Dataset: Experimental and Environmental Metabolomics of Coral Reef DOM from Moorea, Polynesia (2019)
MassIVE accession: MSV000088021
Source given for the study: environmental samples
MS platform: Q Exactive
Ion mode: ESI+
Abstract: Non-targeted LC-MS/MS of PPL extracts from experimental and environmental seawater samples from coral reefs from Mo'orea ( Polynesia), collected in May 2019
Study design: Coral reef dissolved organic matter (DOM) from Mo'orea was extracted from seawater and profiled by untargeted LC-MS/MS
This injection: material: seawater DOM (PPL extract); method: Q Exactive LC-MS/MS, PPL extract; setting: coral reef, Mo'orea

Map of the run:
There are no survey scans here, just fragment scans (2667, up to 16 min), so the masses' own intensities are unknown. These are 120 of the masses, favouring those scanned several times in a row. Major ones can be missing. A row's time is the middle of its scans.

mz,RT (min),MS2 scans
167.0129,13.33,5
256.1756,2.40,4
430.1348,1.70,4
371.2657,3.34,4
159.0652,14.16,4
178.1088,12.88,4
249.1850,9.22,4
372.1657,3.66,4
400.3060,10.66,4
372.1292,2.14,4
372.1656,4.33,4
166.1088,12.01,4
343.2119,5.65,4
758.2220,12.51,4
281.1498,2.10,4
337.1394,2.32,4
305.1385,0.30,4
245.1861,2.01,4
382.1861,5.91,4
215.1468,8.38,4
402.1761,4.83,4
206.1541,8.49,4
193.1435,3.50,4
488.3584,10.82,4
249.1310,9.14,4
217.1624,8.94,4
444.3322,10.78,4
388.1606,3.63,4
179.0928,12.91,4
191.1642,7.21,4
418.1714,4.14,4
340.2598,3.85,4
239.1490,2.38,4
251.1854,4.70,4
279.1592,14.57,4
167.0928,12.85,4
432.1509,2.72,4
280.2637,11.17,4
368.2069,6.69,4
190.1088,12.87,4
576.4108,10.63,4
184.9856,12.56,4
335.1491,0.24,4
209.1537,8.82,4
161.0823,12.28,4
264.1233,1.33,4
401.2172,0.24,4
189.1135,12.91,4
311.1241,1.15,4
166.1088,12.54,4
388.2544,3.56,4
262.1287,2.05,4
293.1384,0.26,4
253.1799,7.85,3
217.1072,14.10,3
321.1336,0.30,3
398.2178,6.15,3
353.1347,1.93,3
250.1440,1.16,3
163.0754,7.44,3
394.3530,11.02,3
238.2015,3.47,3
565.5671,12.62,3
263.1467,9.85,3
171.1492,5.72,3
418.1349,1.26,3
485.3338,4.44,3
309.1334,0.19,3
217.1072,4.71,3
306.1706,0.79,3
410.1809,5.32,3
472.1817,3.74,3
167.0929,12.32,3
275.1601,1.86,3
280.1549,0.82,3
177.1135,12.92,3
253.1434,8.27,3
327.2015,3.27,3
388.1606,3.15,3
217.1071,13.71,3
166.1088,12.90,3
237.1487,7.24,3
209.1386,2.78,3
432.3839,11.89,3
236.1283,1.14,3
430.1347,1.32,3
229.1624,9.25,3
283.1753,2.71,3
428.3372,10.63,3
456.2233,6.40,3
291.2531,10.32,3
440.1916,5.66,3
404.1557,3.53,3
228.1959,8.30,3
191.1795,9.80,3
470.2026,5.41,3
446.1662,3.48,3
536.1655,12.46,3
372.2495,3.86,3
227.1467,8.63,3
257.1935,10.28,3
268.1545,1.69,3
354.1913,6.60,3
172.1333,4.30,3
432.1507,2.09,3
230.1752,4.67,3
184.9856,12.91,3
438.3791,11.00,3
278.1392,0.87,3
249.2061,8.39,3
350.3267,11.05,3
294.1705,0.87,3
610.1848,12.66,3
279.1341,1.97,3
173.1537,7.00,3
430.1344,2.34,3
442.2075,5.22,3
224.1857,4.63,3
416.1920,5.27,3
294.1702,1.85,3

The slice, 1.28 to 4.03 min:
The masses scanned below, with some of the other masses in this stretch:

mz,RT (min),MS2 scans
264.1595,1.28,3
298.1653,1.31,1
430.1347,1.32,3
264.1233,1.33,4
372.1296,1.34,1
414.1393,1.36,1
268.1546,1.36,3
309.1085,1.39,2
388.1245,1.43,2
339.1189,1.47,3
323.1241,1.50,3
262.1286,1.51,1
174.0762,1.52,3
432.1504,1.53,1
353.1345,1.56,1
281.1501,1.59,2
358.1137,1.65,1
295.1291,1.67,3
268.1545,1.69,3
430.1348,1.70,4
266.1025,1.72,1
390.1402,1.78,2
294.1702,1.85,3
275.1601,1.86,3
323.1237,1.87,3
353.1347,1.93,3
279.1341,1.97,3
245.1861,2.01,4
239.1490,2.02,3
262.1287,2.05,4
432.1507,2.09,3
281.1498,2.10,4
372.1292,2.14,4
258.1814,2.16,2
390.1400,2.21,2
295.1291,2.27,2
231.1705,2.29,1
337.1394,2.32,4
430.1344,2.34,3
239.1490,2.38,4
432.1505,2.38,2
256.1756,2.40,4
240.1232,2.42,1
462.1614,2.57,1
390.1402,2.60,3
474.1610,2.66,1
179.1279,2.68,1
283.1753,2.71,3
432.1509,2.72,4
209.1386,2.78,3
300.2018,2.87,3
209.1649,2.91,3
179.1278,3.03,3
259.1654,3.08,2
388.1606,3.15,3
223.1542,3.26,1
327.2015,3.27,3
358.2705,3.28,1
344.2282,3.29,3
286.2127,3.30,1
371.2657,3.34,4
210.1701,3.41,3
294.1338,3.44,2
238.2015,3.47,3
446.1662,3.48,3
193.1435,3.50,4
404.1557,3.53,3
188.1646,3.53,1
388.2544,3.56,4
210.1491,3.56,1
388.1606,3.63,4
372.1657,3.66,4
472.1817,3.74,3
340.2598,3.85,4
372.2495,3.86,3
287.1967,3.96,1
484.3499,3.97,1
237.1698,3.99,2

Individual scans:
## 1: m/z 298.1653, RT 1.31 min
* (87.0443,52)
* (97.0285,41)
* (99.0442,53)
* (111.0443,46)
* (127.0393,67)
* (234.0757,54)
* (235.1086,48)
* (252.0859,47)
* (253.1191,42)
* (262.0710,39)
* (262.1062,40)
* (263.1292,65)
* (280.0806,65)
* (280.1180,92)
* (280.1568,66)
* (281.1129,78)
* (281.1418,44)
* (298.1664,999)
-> Tentative composition C15H24NO5+.

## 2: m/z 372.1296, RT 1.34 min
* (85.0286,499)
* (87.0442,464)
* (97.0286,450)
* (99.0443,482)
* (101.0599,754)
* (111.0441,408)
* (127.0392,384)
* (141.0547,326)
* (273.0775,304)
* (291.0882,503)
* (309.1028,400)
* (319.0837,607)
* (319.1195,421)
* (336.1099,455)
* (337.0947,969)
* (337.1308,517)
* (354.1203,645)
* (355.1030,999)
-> Ion formula C16H22NO9+; adduct and structure open.
Fragment ions: 355.1030 C16H19O9+ loss of NH3; 141.0547 C7H9O3+; 127.0392 C6H7O3+; 111.0441 C6H7O2+; 101.0599 C5H9O2+; 99.0443 C5H7O2+; 97.0286 C5H5O2+; 87.0442 C4H7O2+; 85.0286 C4H5O2+

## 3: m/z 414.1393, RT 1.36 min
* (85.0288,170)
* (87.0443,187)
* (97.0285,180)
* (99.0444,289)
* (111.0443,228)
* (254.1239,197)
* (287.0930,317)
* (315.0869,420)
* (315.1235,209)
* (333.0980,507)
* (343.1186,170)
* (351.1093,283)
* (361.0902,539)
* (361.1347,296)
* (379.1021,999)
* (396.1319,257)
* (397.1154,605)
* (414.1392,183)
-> C18H24NO10+; most likely C18H20O10 as [M+NH4]+. No structure assigned.
Fragment ions: 414.1392 precursor; 379.1021 C18H19O9+ loss of H2O + NH3; 333.0980 C17H17O7+; 315.0869 C17H15O6+; 111.0443 C6H7O2+; 99.0444 C5H7O2+; 97.0285 C5H5O2+; 87.0443 C4H7O2+; 85.0288 C4H5O2+

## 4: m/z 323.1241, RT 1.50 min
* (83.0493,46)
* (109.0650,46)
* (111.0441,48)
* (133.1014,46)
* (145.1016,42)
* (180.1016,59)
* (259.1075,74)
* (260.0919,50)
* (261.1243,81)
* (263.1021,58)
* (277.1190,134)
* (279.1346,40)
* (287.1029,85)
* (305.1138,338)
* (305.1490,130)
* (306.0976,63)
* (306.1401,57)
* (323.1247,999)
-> Ion formula C15H19N2O6+; adduct and structure open.
Fragment ions: 323.1247 precursor; 306.0976 C15H16NO6+ loss of NH3; 305.1138 C15H17N2O5+ loss of H2O; 287.1029 C15H15N2O4+ loss of 2 H2O; 279.1346 C14H19N2O4+ loss of CO2; 277.1190 C14H17N2O4+ loss of CH2O2; 263.1021 C13H15N2O4+ loss of C2H4O2; 261.1243 C14H17N2O3+ loss of CH2O3; 260.0919 C14H14NO4+ loss of CH5NO2; 259.1075 C14H15N2O3+ loss of CH2O2 + H2O; 180.1016 C10H14NO2+; 145.1016 C11H13+; 133.1014 C10H13+; 111.0441 C6H7O2+; 109.0650 C7H9O+; 83.0493 C5H7O+

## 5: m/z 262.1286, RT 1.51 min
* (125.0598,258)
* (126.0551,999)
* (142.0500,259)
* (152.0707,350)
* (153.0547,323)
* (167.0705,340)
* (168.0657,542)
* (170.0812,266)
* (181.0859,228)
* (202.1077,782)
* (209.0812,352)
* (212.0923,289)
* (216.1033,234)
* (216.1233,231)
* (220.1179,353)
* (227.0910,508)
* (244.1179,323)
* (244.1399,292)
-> Ion formula C11H20NO6+; adduct and structure open.
Fragment ions: 244.1179 C11H18NO5+ loss of H2O; 227.0910 C11H15O5+ loss of H2O + NH3; 220.1179 C9H18NO5+ loss of C2H2O; 216.1233 C10H18NO4+ loss of CH2O2; 212.0923 C10H14NO4+; 209.0812 C11H13O4+ loss of 2 H2O + NH3; 202.1077 C9H16NO4+ loss of C2H4O2; 181.0859 C10H13O3+; 170.0812 C8H12NO3+ loss of C3H8O3; 168.0657 C8H10NO3+; 167.0705 C9H11O3+; 153.0547 C8H9O3+; 152.0707 C8H10NO2+; 142.0500 C6H8NO3+; 126.0551 C6H8NO2+; 125.0598 C7H9O2+

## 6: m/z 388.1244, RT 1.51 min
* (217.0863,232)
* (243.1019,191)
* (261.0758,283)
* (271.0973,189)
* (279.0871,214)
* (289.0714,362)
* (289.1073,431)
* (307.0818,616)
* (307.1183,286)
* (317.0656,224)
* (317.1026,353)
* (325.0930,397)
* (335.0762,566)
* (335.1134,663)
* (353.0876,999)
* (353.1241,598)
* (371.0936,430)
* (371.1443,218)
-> C16H22NO10+; most likely C16H18O10 as [M+NH4]+. No structure assigned.
Fragment ions: 353.0876 C16H17O9+ loss of H2O + NH3; 335.0762 C16H15O8+ loss of 2 H2O + NH3; 325.0930 C15H17O8+ loss of CH5NO2; 317.0656 C16H13O7+; 307.0818 C15H15O7+; 289.0714 C15H13O6+; 279.0871 C14H15O6+; 261.0758 C14H13O5+; 243.1019 C15H15O3+; 217.0863 C13H13O3+

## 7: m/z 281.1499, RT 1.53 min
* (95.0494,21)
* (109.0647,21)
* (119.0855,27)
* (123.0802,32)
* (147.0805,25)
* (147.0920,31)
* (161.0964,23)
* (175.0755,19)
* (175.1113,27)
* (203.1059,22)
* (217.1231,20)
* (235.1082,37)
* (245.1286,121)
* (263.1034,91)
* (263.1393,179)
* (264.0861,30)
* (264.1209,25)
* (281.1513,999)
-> Ion formula C14H21N2O4+; adduct and structure open.
Fragment ions: 281.1513 precursor; 263.1393 C14H19N2O3+ loss of H2O; 245.1286 C14H17N2O2+ loss of 2 H2O; 235.1082 C12H15N2O3+ loss of C2H6O; 203.1059 C13H15O2+ loss of CH6N2O2; 175.1113 C12H15O+; 175.0755 C11H11O2+; 161.0964 C11H13O+; 147.0920 C9H11N2+; 147.0805 C10H11O+; 123.0802 C8H11O+; 119.0855 C9H11+; 109.0647 C7H9O+; 95.0494 C6H7O+

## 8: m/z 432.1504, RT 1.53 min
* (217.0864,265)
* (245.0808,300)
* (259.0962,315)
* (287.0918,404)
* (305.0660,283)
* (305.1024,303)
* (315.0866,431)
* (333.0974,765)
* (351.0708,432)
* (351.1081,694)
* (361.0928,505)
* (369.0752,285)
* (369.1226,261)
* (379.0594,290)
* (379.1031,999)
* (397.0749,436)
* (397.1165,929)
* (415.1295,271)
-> C18H26NO11+; most likely C18H22O11 as [M+NH4]+. No structure assigned.
Fragment ions: 379.1031 C18H19O9+ loss of 2 H2O + NH3; 361.0928 C18H17O8+; 351.1081 C17H19O8+; 351.0708 C16H15O9+; 333.0974 C17H17O7+; 315.0866 C17H15O6+; 305.1024 C16H17O6+; 305.0660 C15H13O7+; 287.0918 C16H15O5+; 259.0962 C15H15O4+; 217.0864 C13H13O3+

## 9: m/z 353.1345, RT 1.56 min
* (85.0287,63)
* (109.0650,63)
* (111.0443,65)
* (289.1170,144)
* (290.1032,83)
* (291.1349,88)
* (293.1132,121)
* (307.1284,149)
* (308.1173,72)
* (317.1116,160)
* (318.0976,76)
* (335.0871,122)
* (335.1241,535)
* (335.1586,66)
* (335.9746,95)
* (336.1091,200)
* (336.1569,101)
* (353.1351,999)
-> Tentative composition C16H21N2O7+.
Fragment ions: 353.1351 precursor; 336.1091 C16H18NO7+ loss of NH3; 335.1241 C16H19N2O6+ loss of H2O; 318.0976 C16H16NO6+ loss of H2O + NH3; 307.1284 C15H19N2O5+ loss of CH2O2; 293.1132 C14H17N2O5+ loss of C2H4O2; 291.1349 C15H19N2O4+ loss of CH2O3; 290.1032 C15H16NO5+ loss of CH5NO2; 111.0443 C6H7O2+; 109.0650 C7H9O+; 85.0287 C4H5O2+

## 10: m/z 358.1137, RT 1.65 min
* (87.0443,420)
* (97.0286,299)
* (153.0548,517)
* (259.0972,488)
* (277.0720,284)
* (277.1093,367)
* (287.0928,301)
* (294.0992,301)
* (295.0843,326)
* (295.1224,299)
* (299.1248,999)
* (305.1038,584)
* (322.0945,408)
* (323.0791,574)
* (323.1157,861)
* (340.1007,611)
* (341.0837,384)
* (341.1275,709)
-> Tentative composition C15H20NO9+. This scan alone may not settle the call.

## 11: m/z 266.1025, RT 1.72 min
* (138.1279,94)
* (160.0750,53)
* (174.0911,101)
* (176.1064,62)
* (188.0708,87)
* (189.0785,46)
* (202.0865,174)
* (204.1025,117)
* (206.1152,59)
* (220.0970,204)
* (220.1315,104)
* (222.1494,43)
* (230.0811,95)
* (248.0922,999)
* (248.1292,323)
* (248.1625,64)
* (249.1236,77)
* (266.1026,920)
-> Ion formula C13H16NO5+; adduct and structure open.
Fragment ions: 266.1026 precursor; 248.0922 C13H14NO4+ loss of H2O; 230.0811 C13H12NO3+ loss of 2 H2O; 220.0970 C12H14NO3+ loss of CH2O2; 204.1025 C12H14NO2+ loss of CH2O3; 202.0865 C12H12NO2+ loss of CH2O2 + H2O; 188.0708 C11H10NO2+ loss of C2H6O3; 176.1064 C11H14NO+ loss of C2H2O4; 174.0911 C11H12NO+ loss of C2H4O4; 160.0750 C10H10NO+

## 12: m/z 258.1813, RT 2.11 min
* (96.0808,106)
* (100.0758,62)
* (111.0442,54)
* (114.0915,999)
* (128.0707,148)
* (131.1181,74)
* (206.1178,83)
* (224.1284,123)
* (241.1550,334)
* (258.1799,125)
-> C12H24N3O3+; most likely C12H23N3O3 as [M+H]+. No structure assigned. Class: Fatty Acyls.
Structure candidates for C12H23N3O3 [M+H]+, most likely first: 0.18 NC(=O)CCCCCNC(=O)CCCCC(N)=O (in silico); 0.82 none of these
Fragment ions: 258.1799 precursor; 241.1550 C12H21N2O3+ loss of NH3; 131.1181 C6H15N2O+; 128.0707 C6H10NO2+; 114.0915 C6H12NO+; 111.0442 C6H7O2+; 100.0758 C5H10NO+; 96.0808 C6H10N+

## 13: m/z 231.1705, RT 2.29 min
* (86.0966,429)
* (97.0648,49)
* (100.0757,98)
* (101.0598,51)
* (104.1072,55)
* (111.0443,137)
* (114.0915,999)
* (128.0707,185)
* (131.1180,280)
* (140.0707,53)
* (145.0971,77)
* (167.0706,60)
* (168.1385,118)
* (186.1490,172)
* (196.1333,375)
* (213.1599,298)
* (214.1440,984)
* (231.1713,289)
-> Ion formula C11H23N2O3+; adduct and structure open.
Structure candidates for C11H22N2O3 [M+H]+, most likely first: 0.18 6-(5-hydroxypentanoylamino)hexanamide, NC(=O)CCCCCNC(=O)CCCCO; 0.82 none of these
Fragment ions: 231.1713 precursor; 214.1440 C11H20NO3+ loss of NH3; 213.1599 C11H21N2O2+ loss of H2O; 196.1333 C11H18NO2+ loss of H2O + NH3; 186.1490 C10H20NO2+ loss of CH3NO; 168.1385 C10H18NO+ loss of CH5NO2; 145.0971 C6H13N2O2+ loss of C5H10O; 131.1180 C6H15N2O+; 128.0707 C6H10NO2+; 114.0915 C6H12NO+; 111.0443 C6H7O2+; 104.1072 C5H14NO+; 101.0598 C5H9O2+; 100.0757 C5H10NO+; 97.0648 C6H9O+; 86.0966 C5H12N+

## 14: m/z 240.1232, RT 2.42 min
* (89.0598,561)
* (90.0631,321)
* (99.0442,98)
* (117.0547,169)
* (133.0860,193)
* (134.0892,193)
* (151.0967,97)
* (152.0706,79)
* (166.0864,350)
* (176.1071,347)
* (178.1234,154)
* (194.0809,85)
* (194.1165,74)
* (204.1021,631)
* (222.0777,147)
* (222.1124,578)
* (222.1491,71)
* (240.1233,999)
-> C12H18NO4+; most likely C12H17NO4 as [M+H]+. No structure assigned.
Fragment ions: 240.1233 precursor; 222.1124 C12H16NO3+ loss of H2O; 204.1021 C12H14NO2+ loss of 2 H2O; 194.0809 C10H12NO3+ loss of C2H6O; 178.1234 C11H16NO+ loss of CH2O3; 176.1071 C11H14NO+ loss of CH2O2 + H2O; 166.0864 C9H12NO2+ loss of C3H6O2; 152.0706 C8H10NO2+ loss of C4H8O2; 151.0967 C6H15O4+ loss of C6H3N; 133.0860 C6H13O3+; 117.0547 C5H9O3+; 99.0442 C5H7O2+; 89.0598 C4H9O2+

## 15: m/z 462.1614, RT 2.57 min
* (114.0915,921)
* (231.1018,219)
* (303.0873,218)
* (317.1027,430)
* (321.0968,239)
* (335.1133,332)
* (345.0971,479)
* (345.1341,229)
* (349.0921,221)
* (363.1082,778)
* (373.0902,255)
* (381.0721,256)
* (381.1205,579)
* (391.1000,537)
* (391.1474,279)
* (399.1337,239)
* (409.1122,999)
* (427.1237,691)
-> Ion formula C19H28NO12+; adduct and structure open.
Fragment ions: 427.1237 C19H23O11+ loss of H2O + NH3; 409.1122 C19H21O10+ loss of 2 H2O + NH3; 391.1474 C16H25NO10+•; 363.1082 C18H19O8+; 349.0921 C17H17O8+; 345.0971 C18H17O7+; 335.1133 C17H19O7+; 321.0968 C16H17O7+; 317.1027 C17H17O6+; 303.0873 C16H15O6+; 231.1018 C14H15O3+

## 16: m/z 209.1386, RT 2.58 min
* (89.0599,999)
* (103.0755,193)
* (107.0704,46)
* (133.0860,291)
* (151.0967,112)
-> C9H21O5+; most likely C9H20O5 as [M+H]+. No structure assigned. Class: Organooxygen compounds.
Fragment ions: 151.0967 C6H15O4+ loss of C3H6O; 133.0860 C6H13O3+ loss of C3H8O2; 107.0704 C4H11O3+; 103.0755 C5H11O2+; 89.0599 C4H9O2+

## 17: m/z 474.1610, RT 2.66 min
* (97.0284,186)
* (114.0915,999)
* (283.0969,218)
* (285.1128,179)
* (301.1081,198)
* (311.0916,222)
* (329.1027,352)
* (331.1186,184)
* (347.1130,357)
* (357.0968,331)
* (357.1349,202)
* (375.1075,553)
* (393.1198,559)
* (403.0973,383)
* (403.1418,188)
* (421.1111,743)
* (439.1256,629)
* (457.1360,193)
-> Ion formula C20H28NO12+; adduct and structure open.
Fragment ions: 375.1075 C19H19O8+; 357.0968 C19H17O7+; 347.1130 C18H19O7+; 331.1186 C18H19O6+; 329.1027 C18H17O6+; 311.0916 C18H15O5+; 301.1081 C17H17O5+; 285.1128 C17H17O4+; 283.0969 C17H15O4+; 97.0284 C5H5O2+

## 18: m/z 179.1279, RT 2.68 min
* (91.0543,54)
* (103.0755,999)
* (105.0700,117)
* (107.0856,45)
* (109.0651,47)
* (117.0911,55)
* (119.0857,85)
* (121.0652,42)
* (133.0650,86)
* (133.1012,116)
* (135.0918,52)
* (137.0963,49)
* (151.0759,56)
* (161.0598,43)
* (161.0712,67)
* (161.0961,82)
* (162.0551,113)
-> C8H19O4+; most likely C8H18O4 as [M+H]+. No structure assigned.
Structure candidates for C8H18O4 [M+H]+, most likely first: 0.13 2-(2-(2-ethoxyethoxy)ethoxy)ethanol, COCCOCCOCCOC; 0.04 3-[3-(2-hydroxyethoxy)propoxy]propan-1-ol, OCCCOCCCOCCO; 0.83 none of these
Fragment ions: 117.0911 C6H13O2+ loss of C2H6O2; 109.0651 C7H9O+; 107.0856 C8H11+; 103.0755 C5H11O2+ loss of C3H8O2; 91.0543 C7H7+

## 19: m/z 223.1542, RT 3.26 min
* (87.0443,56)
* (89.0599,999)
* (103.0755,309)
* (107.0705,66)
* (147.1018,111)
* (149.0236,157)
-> C10H23O5+; most likely C10H22O5 as [M+H]+. No structure assigned. Class: Organooxygen compounds.
Structure candidates for C10H22O5 [M+H]+, most likely first: 0.16 CC(O)COC(C)COCCOCCO (in silico); 0.08 2-[2-[2-(2-hydroxyethoxy)ethoxy]propoxy]propan-1-ol, CC(CO)OCC(C)OCCOCCO; 0.03 CC(CO)OC(C)COCCOCCO (in silico); 0.73 none of these
Fragment ions: 147.1018 C7H15O3+ loss of C3H8O2; 107.0705 C4H11O3+; 103.0755 C5H11O2+; 89.0599 C4H9O2+; 87.0443 C4H7O2+

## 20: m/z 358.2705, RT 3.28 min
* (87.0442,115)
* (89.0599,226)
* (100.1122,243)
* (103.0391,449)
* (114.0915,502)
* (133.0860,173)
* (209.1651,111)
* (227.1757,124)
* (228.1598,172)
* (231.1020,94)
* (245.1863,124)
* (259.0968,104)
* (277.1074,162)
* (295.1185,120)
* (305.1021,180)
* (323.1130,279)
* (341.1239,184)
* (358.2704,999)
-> C18H36N3O4+; most likely C18H35N3O4 as [M+H]+. No structure assigned. Class: Fatty Acyls.
Structure candidates for C18H35N3O4 [M+H]+, most likely first: 0.10 6-[6-(6-aminohexanoylamino)hexanoylamino]hexanoic acid, NCCCCCC(=O)NCCCCCC(=O)NCCCCCC(=O)O; 0.90 none of these
Fragment ions: 358.2704 precursor; 245.1863 C12H25N2O3+; 228.1598 C12H22NO3+; 227.1757 C12H23N2O2+; 209.1651 C12H21N2O+; 114.0915 C6H12NO+; 103.0391 C4H7O3+; 100.1122 C6H14N+; 87.0442 C4H7O2+

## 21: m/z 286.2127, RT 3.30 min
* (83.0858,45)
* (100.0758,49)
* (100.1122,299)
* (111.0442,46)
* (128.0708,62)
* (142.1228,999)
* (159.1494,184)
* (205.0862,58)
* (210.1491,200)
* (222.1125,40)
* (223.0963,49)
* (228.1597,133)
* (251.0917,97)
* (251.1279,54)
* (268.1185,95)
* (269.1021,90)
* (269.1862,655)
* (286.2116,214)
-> C14H28N3O3+; most likely C14H27N3O3 as [M+H]+. No structure assigned.
Fragment ions: 286.2116 precursor; 269.1862 C14H25N2O3+ loss of NH3; 228.1597 C12H22NO3+ loss of C2H6N2; 210.1491 C12H20NO2+ loss of C2H8N2O; 159.1494 C8H19N2O+; 142.1228 C8H16NO+; 128.0708 C6H10NO2+; 111.0442 C6H7O2+; 100.1122 C6H14N+; 100.0758 C5H10NO+; 83.0858 C6H11+

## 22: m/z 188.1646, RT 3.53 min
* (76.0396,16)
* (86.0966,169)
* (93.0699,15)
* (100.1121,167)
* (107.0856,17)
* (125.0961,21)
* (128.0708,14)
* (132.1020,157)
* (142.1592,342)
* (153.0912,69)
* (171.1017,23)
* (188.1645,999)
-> C10H22NO2+; most likely C10H21NO2 as [M+H]+. No structure assigned.
Structure candidates for C10H21NO2 [M+H]+, most likely first: 0.36 2-(dibutylamino)acetic acid, CCCCN(CCCC)CC(=O)O; 0.64 none of these
Fragment ions: 188.1645 precursor; 142.1592 C9H20N+ loss of CH2O2; 132.1020 C6H14NO2+ loss of C4H8; 125.0961 C8H13O+; 107.0856 C8H11+; 100.1121 C6H14N+ loss of C4H8O2; 93.0699 C7H9+; 86.0966 C5H12N+; 76.0396 C2H6NO2+

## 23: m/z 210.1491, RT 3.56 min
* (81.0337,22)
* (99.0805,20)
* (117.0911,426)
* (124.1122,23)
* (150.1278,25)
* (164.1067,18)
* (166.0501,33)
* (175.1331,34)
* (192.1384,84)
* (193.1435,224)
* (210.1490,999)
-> Ion formula C12H20NO2+; adduct and structure open.
Fragment ions: 210.1490 precursor; 192.1384 C12H18NO+ loss of H2O; 164.1067 C10H14NO+ loss of C2H6O; 150.1278 C10H16N+ loss of C2H4O2; 124.1122 C8H14N+ loss of C4H6O2; 117.0911 C6H13O2+ loss of C6H7N; 99.0805 C6H11O+; 81.0337 C5H5O+

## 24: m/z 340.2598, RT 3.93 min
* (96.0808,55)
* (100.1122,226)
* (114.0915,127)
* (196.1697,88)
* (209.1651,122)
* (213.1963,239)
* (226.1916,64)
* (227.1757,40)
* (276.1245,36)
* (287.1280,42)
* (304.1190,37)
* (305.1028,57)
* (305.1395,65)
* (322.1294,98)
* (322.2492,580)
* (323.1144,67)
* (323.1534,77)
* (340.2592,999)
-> C18H34N3O3+; most likely C18H33N3O3 as [M+H]+. No structure assigned.
Structure candidates for C18H33N3O3 [M+H]+, most likely first: 0.17 O=C1CCCCCNC(=O)CCCCC(=O)NCCCCCCN1 (in silico); 0.12 O=C1CCCCCNC(=O)CCCCCNC(=O)CCCCCN1; 0.71 none of these
Fragment ions: 340.2592 precursor; 322.2492 C18H32N3O2+ loss of H2O; 227.1757 C12H23N2O2+; 226.1916 C12H24N3O+; 213.1963 C12H25N2O+; 209.1651 C12H21N2O+; 196.1697 C12H22NO+; 114.0915 C6H12NO+; 100.1122 C6H14N+; 96.0808 C6H10N+

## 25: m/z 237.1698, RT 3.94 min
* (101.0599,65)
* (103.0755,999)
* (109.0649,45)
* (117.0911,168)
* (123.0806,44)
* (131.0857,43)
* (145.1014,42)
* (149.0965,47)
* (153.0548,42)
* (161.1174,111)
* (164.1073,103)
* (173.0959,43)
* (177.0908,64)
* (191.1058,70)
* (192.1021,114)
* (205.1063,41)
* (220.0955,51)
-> C11H25O5+; most likely C11H24O5 as [M+H]+. No structure assigned. Class: Organooxygen compounds.
Fragment ions: 161.1174 C8H17O3+ loss of C3H8O2; 149.0965 C10H13O+; 123.0806 C8H11O+; 117.0911 C6H13O2+; 109.0649 C7H9O+; 103.0755 C5H11O2+; 101.0599 C5H9O2+

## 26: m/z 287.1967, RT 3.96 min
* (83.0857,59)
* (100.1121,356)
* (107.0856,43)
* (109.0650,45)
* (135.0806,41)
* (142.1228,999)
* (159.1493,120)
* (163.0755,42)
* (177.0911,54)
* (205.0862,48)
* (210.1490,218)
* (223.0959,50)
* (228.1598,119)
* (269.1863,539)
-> C14H27N2O4+; most likely C14H26N2O4 as [M+H]+. No structure assigned. Class: Fatty Acyls.
Structure candidates for C14H26N2O4 [M+H]+, most likely first: 0.17 CC(=O)NCCCCCCNC(=O)CCCCC(=O)O (in silico); 0.83 none of these
Fragment ions: 269.1863 C14H25N2O3+ loss of H2O; 228.1598 C12H22NO3+ loss of C2H5NO; 210.1490 C12H20NO2+ loss of C2H7NO2; 177.0911 C11H13O2+; 159.1493 C8H19N2O+; 142.1228 C8H16NO+; 135.0806 C9H11O+; 109.0650 C7H9O+; 107.0856 C8H11+; 100.1121 C6H14N+; 83.0857 C6H11+

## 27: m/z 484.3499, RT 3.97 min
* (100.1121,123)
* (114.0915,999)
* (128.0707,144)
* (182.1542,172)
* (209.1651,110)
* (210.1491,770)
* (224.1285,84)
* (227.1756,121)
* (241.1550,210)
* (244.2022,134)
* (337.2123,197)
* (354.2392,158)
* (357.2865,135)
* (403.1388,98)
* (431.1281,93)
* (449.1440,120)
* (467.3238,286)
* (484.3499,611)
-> C24H46N5O5+; most likely C24H45N5O5 as [M+H]+. No structure assigned.
Fragment ions: 484.3499 precursor; 467.3238 C24H43N4O5+ loss of NH3; 357.2865 C18H37N4O3+; 354.2392 C18H32N3O4+; 337.2123 C18H29N2O4+; 244.2022 C12H26N3O2+; 241.1550 C12H21N2O3+; 227.1756 C12H23N2O2+; 224.1285 C12H18NO3+; 210.1491 C12H20NO2+; 209.1651 C12H21N2O+; 182.1542 C11H20NO+; 128.0707 C6H10NO2+; 114.0915 C6H12NO+; 100.1121 C6H14N+

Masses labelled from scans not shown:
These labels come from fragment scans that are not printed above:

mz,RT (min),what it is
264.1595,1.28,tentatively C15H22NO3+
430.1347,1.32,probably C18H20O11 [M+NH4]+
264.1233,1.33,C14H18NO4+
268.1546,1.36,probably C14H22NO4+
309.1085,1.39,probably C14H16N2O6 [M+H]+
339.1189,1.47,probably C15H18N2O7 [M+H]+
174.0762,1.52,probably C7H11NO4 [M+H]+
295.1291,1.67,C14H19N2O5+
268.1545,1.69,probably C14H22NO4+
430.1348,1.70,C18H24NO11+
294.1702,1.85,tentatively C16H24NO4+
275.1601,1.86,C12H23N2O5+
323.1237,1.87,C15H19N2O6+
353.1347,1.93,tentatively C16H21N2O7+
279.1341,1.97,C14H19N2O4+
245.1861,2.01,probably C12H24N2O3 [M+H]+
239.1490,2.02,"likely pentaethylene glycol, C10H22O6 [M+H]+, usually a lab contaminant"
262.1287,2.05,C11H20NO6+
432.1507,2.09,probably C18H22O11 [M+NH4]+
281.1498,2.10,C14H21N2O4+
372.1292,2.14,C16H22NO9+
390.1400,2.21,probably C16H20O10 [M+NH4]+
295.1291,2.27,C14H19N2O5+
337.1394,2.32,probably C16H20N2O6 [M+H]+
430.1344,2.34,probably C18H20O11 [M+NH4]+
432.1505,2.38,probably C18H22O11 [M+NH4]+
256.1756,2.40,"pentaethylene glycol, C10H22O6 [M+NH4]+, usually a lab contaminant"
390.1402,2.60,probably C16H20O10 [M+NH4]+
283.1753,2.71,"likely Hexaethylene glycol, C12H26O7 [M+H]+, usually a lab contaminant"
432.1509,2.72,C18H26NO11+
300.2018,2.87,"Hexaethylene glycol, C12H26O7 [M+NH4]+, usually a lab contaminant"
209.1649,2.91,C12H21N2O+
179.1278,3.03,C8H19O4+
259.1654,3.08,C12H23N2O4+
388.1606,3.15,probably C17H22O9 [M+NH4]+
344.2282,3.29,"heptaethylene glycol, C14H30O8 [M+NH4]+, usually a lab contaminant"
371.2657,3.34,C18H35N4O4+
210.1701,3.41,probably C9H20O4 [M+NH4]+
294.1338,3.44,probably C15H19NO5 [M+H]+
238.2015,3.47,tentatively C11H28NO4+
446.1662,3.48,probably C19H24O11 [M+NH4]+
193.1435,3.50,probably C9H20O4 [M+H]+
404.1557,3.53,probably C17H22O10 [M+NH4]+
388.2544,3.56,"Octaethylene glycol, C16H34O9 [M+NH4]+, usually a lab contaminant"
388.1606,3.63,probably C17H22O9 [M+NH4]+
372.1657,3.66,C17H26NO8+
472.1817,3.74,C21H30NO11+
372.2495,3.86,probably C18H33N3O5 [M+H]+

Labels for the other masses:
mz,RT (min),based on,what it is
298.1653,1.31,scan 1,tentatively C15H24NO5+
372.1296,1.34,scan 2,C16H22NO9+
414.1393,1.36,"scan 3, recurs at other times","probably C18H20O10 [M+NH4]+ (perhaps background, or a peak's tail)"
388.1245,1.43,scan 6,probably C16H18O10 [M+NH4]+
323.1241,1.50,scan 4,C15H19N2O6+
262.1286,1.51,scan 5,C11H20NO6+
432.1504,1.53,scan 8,probably C18H22O11 [M+NH4]+
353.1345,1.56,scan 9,tentatively C16H21N2O7+
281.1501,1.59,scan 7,C14H21N2O4+
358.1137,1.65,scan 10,tentatively C15H20NO9+
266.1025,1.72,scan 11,C13H16NO5+
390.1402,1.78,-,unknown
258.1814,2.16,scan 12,probably C12H23N3O3 [M+H]+
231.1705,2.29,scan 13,C11H23N2O3+
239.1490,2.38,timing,"probably [M+H]+ of the molecule that gives 256.1756 (pentaethylene glycol), usually a lab contaminant"
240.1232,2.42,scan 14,probably C12H17NO4 [M+H]+
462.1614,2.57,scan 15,C19H28NO12+
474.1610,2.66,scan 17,C20H28NO12+
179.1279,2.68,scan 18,probably C8H18O4 [M+H]+
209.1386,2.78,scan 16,probably C9H20O5 [M+H]+
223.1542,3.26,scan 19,probably C10H22O5 [M+H]+
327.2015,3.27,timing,"probably [M+H]+ of the molecule that gives 344.2282 (heptaethylene glycol), usually a lab contaminant"
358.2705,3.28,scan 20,probably C18H35N3O4 [M+H]+
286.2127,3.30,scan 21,probably C14H27N3O3 [M+H]+
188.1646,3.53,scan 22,probably C10H21NO2 [M+H]+
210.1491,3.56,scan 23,C12H20NO2+
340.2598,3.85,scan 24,probably C18H33N3O3 [M+H]+
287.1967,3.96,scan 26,probably C14H26N2O4 [M+H]+
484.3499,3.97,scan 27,probably C24H45N5O5 [M+H]+
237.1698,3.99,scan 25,probably C11H24O5 [M+H]+

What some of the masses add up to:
- At 2.40 min, 2 masses probably come from one molecule, pentaethylene glycol (C10H22O6), usually a lab contaminant: 256.1756 [M+NH4]+ and 239.1490 [M+H]+.
- At 3.29 min, 2 masses probably come from one molecule, heptaethylene glycol (C14H30O8), usually a lab contaminant: 344.2282 [M+NH4]+ and 327.2015 [M+H]+.